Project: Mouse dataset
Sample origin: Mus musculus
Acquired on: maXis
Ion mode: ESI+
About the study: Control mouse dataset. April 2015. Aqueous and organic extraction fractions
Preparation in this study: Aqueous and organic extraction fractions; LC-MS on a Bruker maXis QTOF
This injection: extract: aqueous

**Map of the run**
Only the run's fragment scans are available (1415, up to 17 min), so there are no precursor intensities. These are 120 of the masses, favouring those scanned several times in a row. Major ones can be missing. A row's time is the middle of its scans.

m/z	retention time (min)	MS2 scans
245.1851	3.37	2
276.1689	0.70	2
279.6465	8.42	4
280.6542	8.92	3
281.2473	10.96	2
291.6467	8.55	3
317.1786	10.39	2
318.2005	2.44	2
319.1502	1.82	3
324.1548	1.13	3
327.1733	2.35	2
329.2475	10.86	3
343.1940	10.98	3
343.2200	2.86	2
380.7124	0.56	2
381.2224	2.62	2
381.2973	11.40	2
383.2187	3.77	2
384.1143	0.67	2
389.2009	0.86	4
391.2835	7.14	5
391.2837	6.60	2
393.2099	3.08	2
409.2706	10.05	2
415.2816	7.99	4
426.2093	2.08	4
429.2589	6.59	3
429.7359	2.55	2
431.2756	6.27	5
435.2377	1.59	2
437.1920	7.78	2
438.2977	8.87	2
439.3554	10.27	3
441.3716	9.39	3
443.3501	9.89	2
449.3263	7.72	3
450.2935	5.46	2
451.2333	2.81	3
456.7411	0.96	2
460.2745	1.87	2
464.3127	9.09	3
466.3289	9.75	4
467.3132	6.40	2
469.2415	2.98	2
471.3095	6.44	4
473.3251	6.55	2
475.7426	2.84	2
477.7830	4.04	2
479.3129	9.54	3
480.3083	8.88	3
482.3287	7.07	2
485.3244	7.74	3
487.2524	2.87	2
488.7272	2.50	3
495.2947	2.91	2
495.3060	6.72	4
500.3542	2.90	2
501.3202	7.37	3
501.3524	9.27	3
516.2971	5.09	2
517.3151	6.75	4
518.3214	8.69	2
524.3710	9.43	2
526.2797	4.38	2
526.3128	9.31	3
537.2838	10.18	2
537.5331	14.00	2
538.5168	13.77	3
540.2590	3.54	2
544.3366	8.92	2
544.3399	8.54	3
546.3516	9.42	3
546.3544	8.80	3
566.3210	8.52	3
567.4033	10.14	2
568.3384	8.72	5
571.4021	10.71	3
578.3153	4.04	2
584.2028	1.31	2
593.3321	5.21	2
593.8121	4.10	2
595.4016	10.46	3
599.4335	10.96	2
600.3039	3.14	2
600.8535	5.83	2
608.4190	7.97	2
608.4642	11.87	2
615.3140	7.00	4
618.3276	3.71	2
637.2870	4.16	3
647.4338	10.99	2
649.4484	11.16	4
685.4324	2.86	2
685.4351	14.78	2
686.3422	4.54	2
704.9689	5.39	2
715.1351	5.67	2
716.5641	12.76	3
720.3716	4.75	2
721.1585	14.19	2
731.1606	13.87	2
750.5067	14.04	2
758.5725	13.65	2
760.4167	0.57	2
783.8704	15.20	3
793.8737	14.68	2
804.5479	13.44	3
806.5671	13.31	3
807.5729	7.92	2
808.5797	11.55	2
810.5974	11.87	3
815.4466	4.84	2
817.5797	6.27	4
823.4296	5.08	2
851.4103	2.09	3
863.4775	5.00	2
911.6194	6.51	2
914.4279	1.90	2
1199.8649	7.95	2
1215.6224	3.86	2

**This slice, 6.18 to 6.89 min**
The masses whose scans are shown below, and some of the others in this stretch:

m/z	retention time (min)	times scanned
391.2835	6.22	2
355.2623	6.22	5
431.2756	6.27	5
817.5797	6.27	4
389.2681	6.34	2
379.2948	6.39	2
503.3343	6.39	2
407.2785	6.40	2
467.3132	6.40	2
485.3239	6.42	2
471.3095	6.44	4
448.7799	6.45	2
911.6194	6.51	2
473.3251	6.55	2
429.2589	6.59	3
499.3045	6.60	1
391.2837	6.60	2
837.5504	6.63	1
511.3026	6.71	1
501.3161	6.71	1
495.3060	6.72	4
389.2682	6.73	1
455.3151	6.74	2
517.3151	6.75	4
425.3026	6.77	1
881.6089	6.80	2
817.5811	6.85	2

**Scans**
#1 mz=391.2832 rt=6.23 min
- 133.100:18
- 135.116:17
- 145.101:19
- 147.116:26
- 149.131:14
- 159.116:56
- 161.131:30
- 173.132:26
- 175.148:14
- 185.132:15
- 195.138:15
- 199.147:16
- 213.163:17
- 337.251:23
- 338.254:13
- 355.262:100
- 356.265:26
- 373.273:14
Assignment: Ion C24H39O4+, likely [M+H-H2O]+ of C24H40O5; structure open. Class: Steroids and steroid derivatives.
Structure candidates, most likely first:
3alpha,12alpha-Dihydroxy-5beta-chol-8-en-24-oic Acid, CC(CCC(=O)O)C1CCC2C3=C(CC(O)C21C)C1(C)CCC(O)CC1CC3 as [M+H]+, p=16%
cholic acid, CC(CCC(=O)O)C1CCC2C3C(O)CC4CC(O)CCC4(C)C3CC(O)C12C as [M+H-H2O]+, p=10%
avicholic acid, CC(CCC(=O)O)C1C(O)CC2C3C(O)CC4CC(O)CCC4(C)C3CCC21C as [M+H-H2O]+, p=3%
something else, p=71%
Fragment ions:
m/z 373.273 C24H37O3+
m/z 355.262 C24H35O2+
m/z 337.251 C24H33O+
m/z 213.163 C16H21+
m/z 199.147 C15H19+
m/z 195.138 C12H19O2+
m/z 185.132 C14H17+
m/z 175.148 C13H19+
m/z 173.132 C13H17+
m/z 161.131 C12H17+
m/z 159.116 C12H15+
m/z 149.131 C11H17+
m/z 147.116 C11H15+
m/z 145.101 C11H13+
m/z 135.116 C10H15+
m/z 133.100 C10H13+

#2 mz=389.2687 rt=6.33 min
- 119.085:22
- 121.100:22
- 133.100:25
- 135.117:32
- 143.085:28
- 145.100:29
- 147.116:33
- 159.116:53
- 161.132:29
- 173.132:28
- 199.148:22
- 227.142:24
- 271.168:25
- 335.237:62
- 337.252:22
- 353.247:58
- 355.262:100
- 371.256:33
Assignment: Composition C24H37O4+; not identified further. Class: Steroids and steroid derivatives.
Fragment ions:
m/z 371.256 C24H35O3+
m/z 353.247 C24H33O2+
m/z 335.237 C24H31O+
m/z 271.168 C18H23O2+
m/z 227.142 C16H19O+
m/z 199.148 C15H19+
m/z 173.132 C13H17+
m/z 161.132 C12H17+
m/z 159.116 C12H15+
m/z 147.116 C11H15+
m/z 145.100 C11H13+
m/z 143.085 C11H11+
m/z 135.117 C10H15+
m/z 133.100 C10H13+
m/z 119.085 C9H11+

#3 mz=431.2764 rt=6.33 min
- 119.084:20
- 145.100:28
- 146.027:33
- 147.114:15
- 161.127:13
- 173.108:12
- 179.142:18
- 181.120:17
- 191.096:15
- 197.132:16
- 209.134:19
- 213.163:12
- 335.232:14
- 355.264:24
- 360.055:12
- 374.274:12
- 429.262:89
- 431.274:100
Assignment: Tentative composition C24H40NaO5+. A better scan would help confirm this.

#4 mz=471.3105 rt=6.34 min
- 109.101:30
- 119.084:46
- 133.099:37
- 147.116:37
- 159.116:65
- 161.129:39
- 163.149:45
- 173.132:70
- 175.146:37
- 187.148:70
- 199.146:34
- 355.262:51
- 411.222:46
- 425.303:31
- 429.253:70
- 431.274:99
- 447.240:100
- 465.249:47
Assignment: Tentative composition C29H43O5+. A better scan would help confirm this.

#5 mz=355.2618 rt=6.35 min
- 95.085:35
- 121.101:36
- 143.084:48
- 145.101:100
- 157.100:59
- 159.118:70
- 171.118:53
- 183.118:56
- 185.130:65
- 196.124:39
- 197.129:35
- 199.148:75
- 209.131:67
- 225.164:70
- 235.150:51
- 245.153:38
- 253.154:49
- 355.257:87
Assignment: Low-mass fragments fit 157.100 C12H13+, 145.101 C11H13+, 143.084 C11H11+, 121.101 C9H13+, 95.085 C7H11+. Formula: undetermined. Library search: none.

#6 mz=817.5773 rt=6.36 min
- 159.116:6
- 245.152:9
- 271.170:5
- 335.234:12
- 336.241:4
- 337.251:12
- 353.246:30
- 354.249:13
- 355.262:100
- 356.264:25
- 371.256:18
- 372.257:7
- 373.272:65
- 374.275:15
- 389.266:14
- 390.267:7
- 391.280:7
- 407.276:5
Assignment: Appears at about the same time as scan 1, and together they fit one molecule, C24H40O5, as [M+H-H2O]+ there and [2M+H]+ here. So this ion is probably C48H81O10+.
Fragment ions:
m/z 407.276 C24H39O5+
m/z 389.266 C24H37O4+
m/z 373.272 C24H37O3+
m/z 371.256 C24H35O3+
m/z 355.262 C24H35O2+
m/z 353.246 C24H33O2+
m/z 337.251 C24H33O+
m/z 335.234 C24H31O+
m/z 271.170 C18H23O2+
m/z 245.152 C16H21O2+
m/z 159.116 C12H15+

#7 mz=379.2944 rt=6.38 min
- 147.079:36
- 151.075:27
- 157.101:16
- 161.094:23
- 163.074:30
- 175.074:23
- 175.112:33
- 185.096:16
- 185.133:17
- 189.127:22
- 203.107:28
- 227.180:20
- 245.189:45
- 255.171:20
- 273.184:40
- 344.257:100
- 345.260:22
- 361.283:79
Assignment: Composition C22H39N2O3+; not identified further.
Fragment ions:
m/z 361.283 C22H37N2O2+
m/z 344.257 C22H34NO2+
m/z 245.189 C17H25O+
m/z 203.107 C13H15O2+
m/z 189.127 C13H17O+
m/z 185.096 C13H13O+
m/z 175.112 C12H15O+
m/z 175.074 C11H11O2+
m/z 163.074 C10H11O2+
m/z 157.101 C12H13+
m/z 151.075 C9H11O2+
m/z 147.079 C10H11O+

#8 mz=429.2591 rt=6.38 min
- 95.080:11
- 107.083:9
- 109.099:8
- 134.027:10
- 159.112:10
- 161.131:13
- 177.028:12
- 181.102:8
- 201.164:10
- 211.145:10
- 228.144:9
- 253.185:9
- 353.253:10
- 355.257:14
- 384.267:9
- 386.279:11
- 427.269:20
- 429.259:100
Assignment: Tentative composition C24H38NaO5+. A better scan would help confirm this.

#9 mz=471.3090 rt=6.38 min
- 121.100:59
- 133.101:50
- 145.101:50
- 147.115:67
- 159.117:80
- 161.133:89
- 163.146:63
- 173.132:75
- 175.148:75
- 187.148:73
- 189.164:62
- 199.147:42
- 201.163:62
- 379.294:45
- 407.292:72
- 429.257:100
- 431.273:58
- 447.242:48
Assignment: Tentative composition C29H43O5+.
Fragment ions:
m/z 407.292 C28H39O2+
m/z 201.163 C15H21+
m/z 199.147 C15H19+
m/z 189.164 C14H21+
m/z 187.148 C14H19+
m/z 175.148 C13H19+
m/z 173.132 C13H17+
m/z 163.146 C12H19+
m/z 161.133 C12H17+
m/z 159.117 C12H15+
m/z 147.115 C11H15+
m/z 145.101 C11H13+
m/z 133.101 C10H13+
m/z 121.100 C9H13+

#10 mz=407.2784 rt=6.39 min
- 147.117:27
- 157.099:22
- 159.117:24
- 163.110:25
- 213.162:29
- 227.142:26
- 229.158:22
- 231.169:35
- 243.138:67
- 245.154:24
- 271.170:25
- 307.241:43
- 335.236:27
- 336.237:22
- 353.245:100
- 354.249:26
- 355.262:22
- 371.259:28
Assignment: [M+H]+ of C24H38O5. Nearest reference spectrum 3-alpha-7-beta-12-keto, CC(CCC(=O)O)C1CCC2C3C(O)CC4CC(O)CCC4(C)C3CC(=O)C12C; the fit is partial, so an isomer is as likely. Class: Steroids and steroid derivatives.
Fragment ions:
m/z 371.259 C24H35O3+
m/z 353.245 C24H33O2+
m/z 335.236 C24H31O+
m/z 307.241 C23H31+
m/z 245.154 C16H21O2+
m/z 229.158 C16H21O+
m/z 213.162 C16H21+
m/z 159.117 C12H15+
m/z 147.117 C11H15+

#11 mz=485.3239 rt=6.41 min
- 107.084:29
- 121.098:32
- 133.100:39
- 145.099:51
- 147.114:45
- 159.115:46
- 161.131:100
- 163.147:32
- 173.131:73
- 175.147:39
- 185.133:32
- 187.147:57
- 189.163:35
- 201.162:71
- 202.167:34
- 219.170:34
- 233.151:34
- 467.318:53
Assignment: Composition C30H45O5+; not identified further. Class: Prenol lipids.
Fragment ions:
m/z 233.151 C15H21O2+
m/z 201.162 C15H21+
m/z 189.163 C14H21+
m/z 187.147 C14H19+
m/z 185.133 C14H17+
m/z 175.147 C13H19+
m/z 173.131 C13H17+
m/z 163.147 C12H19+
m/z 161.131 C12H17+
m/z 159.115 C12H15+
m/z 133.100 C10H13+
m/z 107.084 C8H11+

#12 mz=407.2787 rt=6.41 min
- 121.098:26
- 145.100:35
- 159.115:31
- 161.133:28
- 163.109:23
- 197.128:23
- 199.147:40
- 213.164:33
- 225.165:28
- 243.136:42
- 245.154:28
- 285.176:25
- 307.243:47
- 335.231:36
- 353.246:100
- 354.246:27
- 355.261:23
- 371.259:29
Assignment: Composition C24H39O5+; not identified further. A better scan would help confirm this.

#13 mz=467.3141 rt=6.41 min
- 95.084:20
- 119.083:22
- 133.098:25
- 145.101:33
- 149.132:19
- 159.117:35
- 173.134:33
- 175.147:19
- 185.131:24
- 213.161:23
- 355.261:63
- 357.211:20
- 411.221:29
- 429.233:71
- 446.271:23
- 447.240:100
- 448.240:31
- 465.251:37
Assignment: Tentative composition C30H43O4+. Possibly formed in the source. Much of the strong signal is not assigned to this ion.

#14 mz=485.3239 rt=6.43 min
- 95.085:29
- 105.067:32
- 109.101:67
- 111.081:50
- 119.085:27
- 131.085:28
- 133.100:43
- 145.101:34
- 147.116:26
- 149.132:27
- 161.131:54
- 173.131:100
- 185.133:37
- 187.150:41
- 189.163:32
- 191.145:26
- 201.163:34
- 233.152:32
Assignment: Ion C30H45O5+, likely [M+H]+ of C30H44O5; structure open. Class: Prenol lipids.
Fragment ions:
m/z 233.152 C15H21O2+
m/z 201.163 C15H21+
m/z 189.163 C14H21+
m/z 185.133 C14H17+
m/z 173.131 C13H17+
m/z 161.131 C12H17+
m/z 149.132 C11H17+
m/z 147.116 C11H15+
m/z 145.101 C11H13+
m/z 133.100 C10H13+
m/z 131.085 C10H11+
m/z 119.085 C9H11+
m/z 111.081 C7H11O+
m/z 109.101 C8H13+
m/z 95.085 C7H11+

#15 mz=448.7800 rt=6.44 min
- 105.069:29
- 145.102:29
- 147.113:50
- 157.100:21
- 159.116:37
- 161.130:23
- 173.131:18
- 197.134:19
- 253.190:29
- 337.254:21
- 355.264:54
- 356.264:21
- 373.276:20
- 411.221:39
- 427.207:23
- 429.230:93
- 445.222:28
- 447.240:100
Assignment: Low-mass fragments fit 173.131 C13H17+, 159.116 C12H15+, 145.102 C11H13+, 105.069 C8H9+. Formula: undetermined. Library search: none.

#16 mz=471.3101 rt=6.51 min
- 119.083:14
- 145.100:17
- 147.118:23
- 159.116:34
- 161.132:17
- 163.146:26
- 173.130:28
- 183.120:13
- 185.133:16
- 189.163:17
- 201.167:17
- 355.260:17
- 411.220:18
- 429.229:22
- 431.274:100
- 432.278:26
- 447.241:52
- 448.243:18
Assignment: Tentative composition C29H43O5+. A better scan would help confirm this. Much of the strong signal is not assigned to this ion.

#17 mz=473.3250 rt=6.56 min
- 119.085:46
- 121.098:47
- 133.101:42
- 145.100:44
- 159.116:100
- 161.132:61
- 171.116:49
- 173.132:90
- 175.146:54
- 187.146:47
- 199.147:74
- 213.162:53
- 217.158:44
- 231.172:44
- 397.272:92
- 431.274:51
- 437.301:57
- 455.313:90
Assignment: Composition C29H45O5+; not identified further.
Fragment ions:
m/z 455.313 C29H43O4+
m/z 437.301 C29H41O3+
m/z 397.272 C26H37O3+
m/z 217.158 C15H21O+
m/z 213.162 C16H21+
m/z 199.147 C15H19+
m/z 187.146 C14H19+
m/z 175.146 C13H19+
m/z 173.132 C13H17+
m/z 171.116 C13H15+
m/z 161.132 C12H17+
m/z 159.116 C12H15+
m/z 145.100 C11H13+
m/z 133.101 C10H13+
m/z 119.085 C9H11+

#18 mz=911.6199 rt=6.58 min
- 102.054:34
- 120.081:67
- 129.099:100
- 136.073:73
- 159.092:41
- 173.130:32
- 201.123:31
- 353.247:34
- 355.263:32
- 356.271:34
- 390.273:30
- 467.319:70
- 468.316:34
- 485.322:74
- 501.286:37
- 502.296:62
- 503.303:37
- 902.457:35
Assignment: Low-mass fragments fit 102.054 C4H8NO2+. Formula: undetermined. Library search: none.

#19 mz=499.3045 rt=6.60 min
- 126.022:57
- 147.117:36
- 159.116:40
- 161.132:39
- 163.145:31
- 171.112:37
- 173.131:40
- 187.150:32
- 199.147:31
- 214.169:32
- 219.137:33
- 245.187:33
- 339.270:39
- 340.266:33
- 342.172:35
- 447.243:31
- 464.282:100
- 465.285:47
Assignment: Tentative composition C30H43O6+. Another ion of the same compound would help confirm this. Much of the strong signal is not assigned to this ion.

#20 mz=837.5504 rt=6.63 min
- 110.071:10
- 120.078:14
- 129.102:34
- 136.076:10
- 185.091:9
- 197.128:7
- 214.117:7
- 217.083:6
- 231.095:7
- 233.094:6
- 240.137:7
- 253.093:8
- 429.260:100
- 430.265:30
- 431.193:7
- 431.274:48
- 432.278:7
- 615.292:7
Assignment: Low-mass fragments fit 136.076 C8H10NO+. Formula: undetermined. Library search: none.

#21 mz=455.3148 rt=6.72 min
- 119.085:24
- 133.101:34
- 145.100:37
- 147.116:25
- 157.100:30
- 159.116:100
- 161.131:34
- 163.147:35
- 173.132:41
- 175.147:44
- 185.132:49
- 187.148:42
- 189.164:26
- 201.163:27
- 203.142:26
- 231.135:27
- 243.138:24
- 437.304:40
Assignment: Composition C29H43O4+; not identified further.
Fragment ions:
m/z 437.304 C29H41O3+
m/z 243.138 C16H19O2+
m/z 203.142 C14H19O+
m/z 201.163 C15H21+
m/z 189.164 C14H21+
m/z 187.148 C14H19+
m/z 185.132 C14H17+
m/z 175.147 C13H19+
m/z 173.132 C13H17+
m/z 163.147 C12H19+
m/z 161.131 C12H17+
m/z 159.116 C12H15+
m/z 157.100 C12H13+
m/z 147.116 C11H15+
m/z 145.100 C11H13+
m/z 133.101 C10H13+
m/z 119.085 C9H11+

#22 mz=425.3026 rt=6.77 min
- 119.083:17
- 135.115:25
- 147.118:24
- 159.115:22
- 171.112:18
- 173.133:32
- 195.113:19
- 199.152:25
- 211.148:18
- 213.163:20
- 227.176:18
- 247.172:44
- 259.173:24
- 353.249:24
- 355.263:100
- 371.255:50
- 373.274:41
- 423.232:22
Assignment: Formula: undetermined. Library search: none.

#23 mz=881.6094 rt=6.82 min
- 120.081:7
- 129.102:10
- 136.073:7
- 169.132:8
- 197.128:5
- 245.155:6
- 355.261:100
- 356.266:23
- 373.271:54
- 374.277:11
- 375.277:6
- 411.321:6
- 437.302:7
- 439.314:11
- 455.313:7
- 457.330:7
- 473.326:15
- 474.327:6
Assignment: Formula: undetermined. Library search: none.

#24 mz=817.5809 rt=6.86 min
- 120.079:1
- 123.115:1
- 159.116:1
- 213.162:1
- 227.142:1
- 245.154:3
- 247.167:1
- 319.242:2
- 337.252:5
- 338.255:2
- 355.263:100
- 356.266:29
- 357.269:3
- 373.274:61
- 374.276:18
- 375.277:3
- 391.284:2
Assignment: Composition C48H81O10+; not identified further. Class: Steroids and steroid derivatives.
Fragment ions:
m/z 373.274 C24H37O3+
m/z 355.263 C24H35O2+
m/z 337.252 C24H33O+

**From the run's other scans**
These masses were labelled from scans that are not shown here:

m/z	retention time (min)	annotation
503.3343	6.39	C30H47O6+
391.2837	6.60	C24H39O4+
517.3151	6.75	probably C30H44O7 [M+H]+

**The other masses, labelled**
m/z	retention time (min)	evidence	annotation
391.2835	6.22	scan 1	probably C24H40O5 [M+H-H2O]+
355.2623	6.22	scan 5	unlabelled
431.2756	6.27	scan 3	tentatively C24H40NaO5+
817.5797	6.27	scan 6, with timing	probably [2M+H]+ of the molecule that gives 391.2835 (C24H40O5)
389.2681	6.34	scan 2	C24H37O4+
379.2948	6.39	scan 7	C22H39N2O3+
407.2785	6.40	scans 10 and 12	tentatively 3-alpha-7-beta-12-keto or an isomer, C24H38O5 [M+H]+
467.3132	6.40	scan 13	tentatively C30H43O4+ (the spectrum may be mixed)
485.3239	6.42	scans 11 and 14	probably C30H44O5 [M+H]+
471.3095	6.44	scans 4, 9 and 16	tentatively C29H43O5+
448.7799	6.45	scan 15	unlabelled
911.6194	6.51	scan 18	unlabelled
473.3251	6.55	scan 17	C29H45O5+
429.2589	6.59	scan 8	tentatively C24H38NaO5+
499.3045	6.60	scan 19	tentatively C30H43O6+ (the spectrum may be mixed)
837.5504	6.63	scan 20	unlabelled
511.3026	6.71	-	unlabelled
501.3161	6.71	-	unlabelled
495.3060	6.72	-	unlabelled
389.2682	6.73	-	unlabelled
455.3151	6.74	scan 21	C29H43O4+
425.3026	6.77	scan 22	unlabelled
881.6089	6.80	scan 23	unlabelled
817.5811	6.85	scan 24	C48H81O10+

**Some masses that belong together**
- At 6.22 min, 2 masses probably come from one molecule, C24H40O5: 391.2835 [M+H-H2O]+ and 817.5797 [2M+H]+.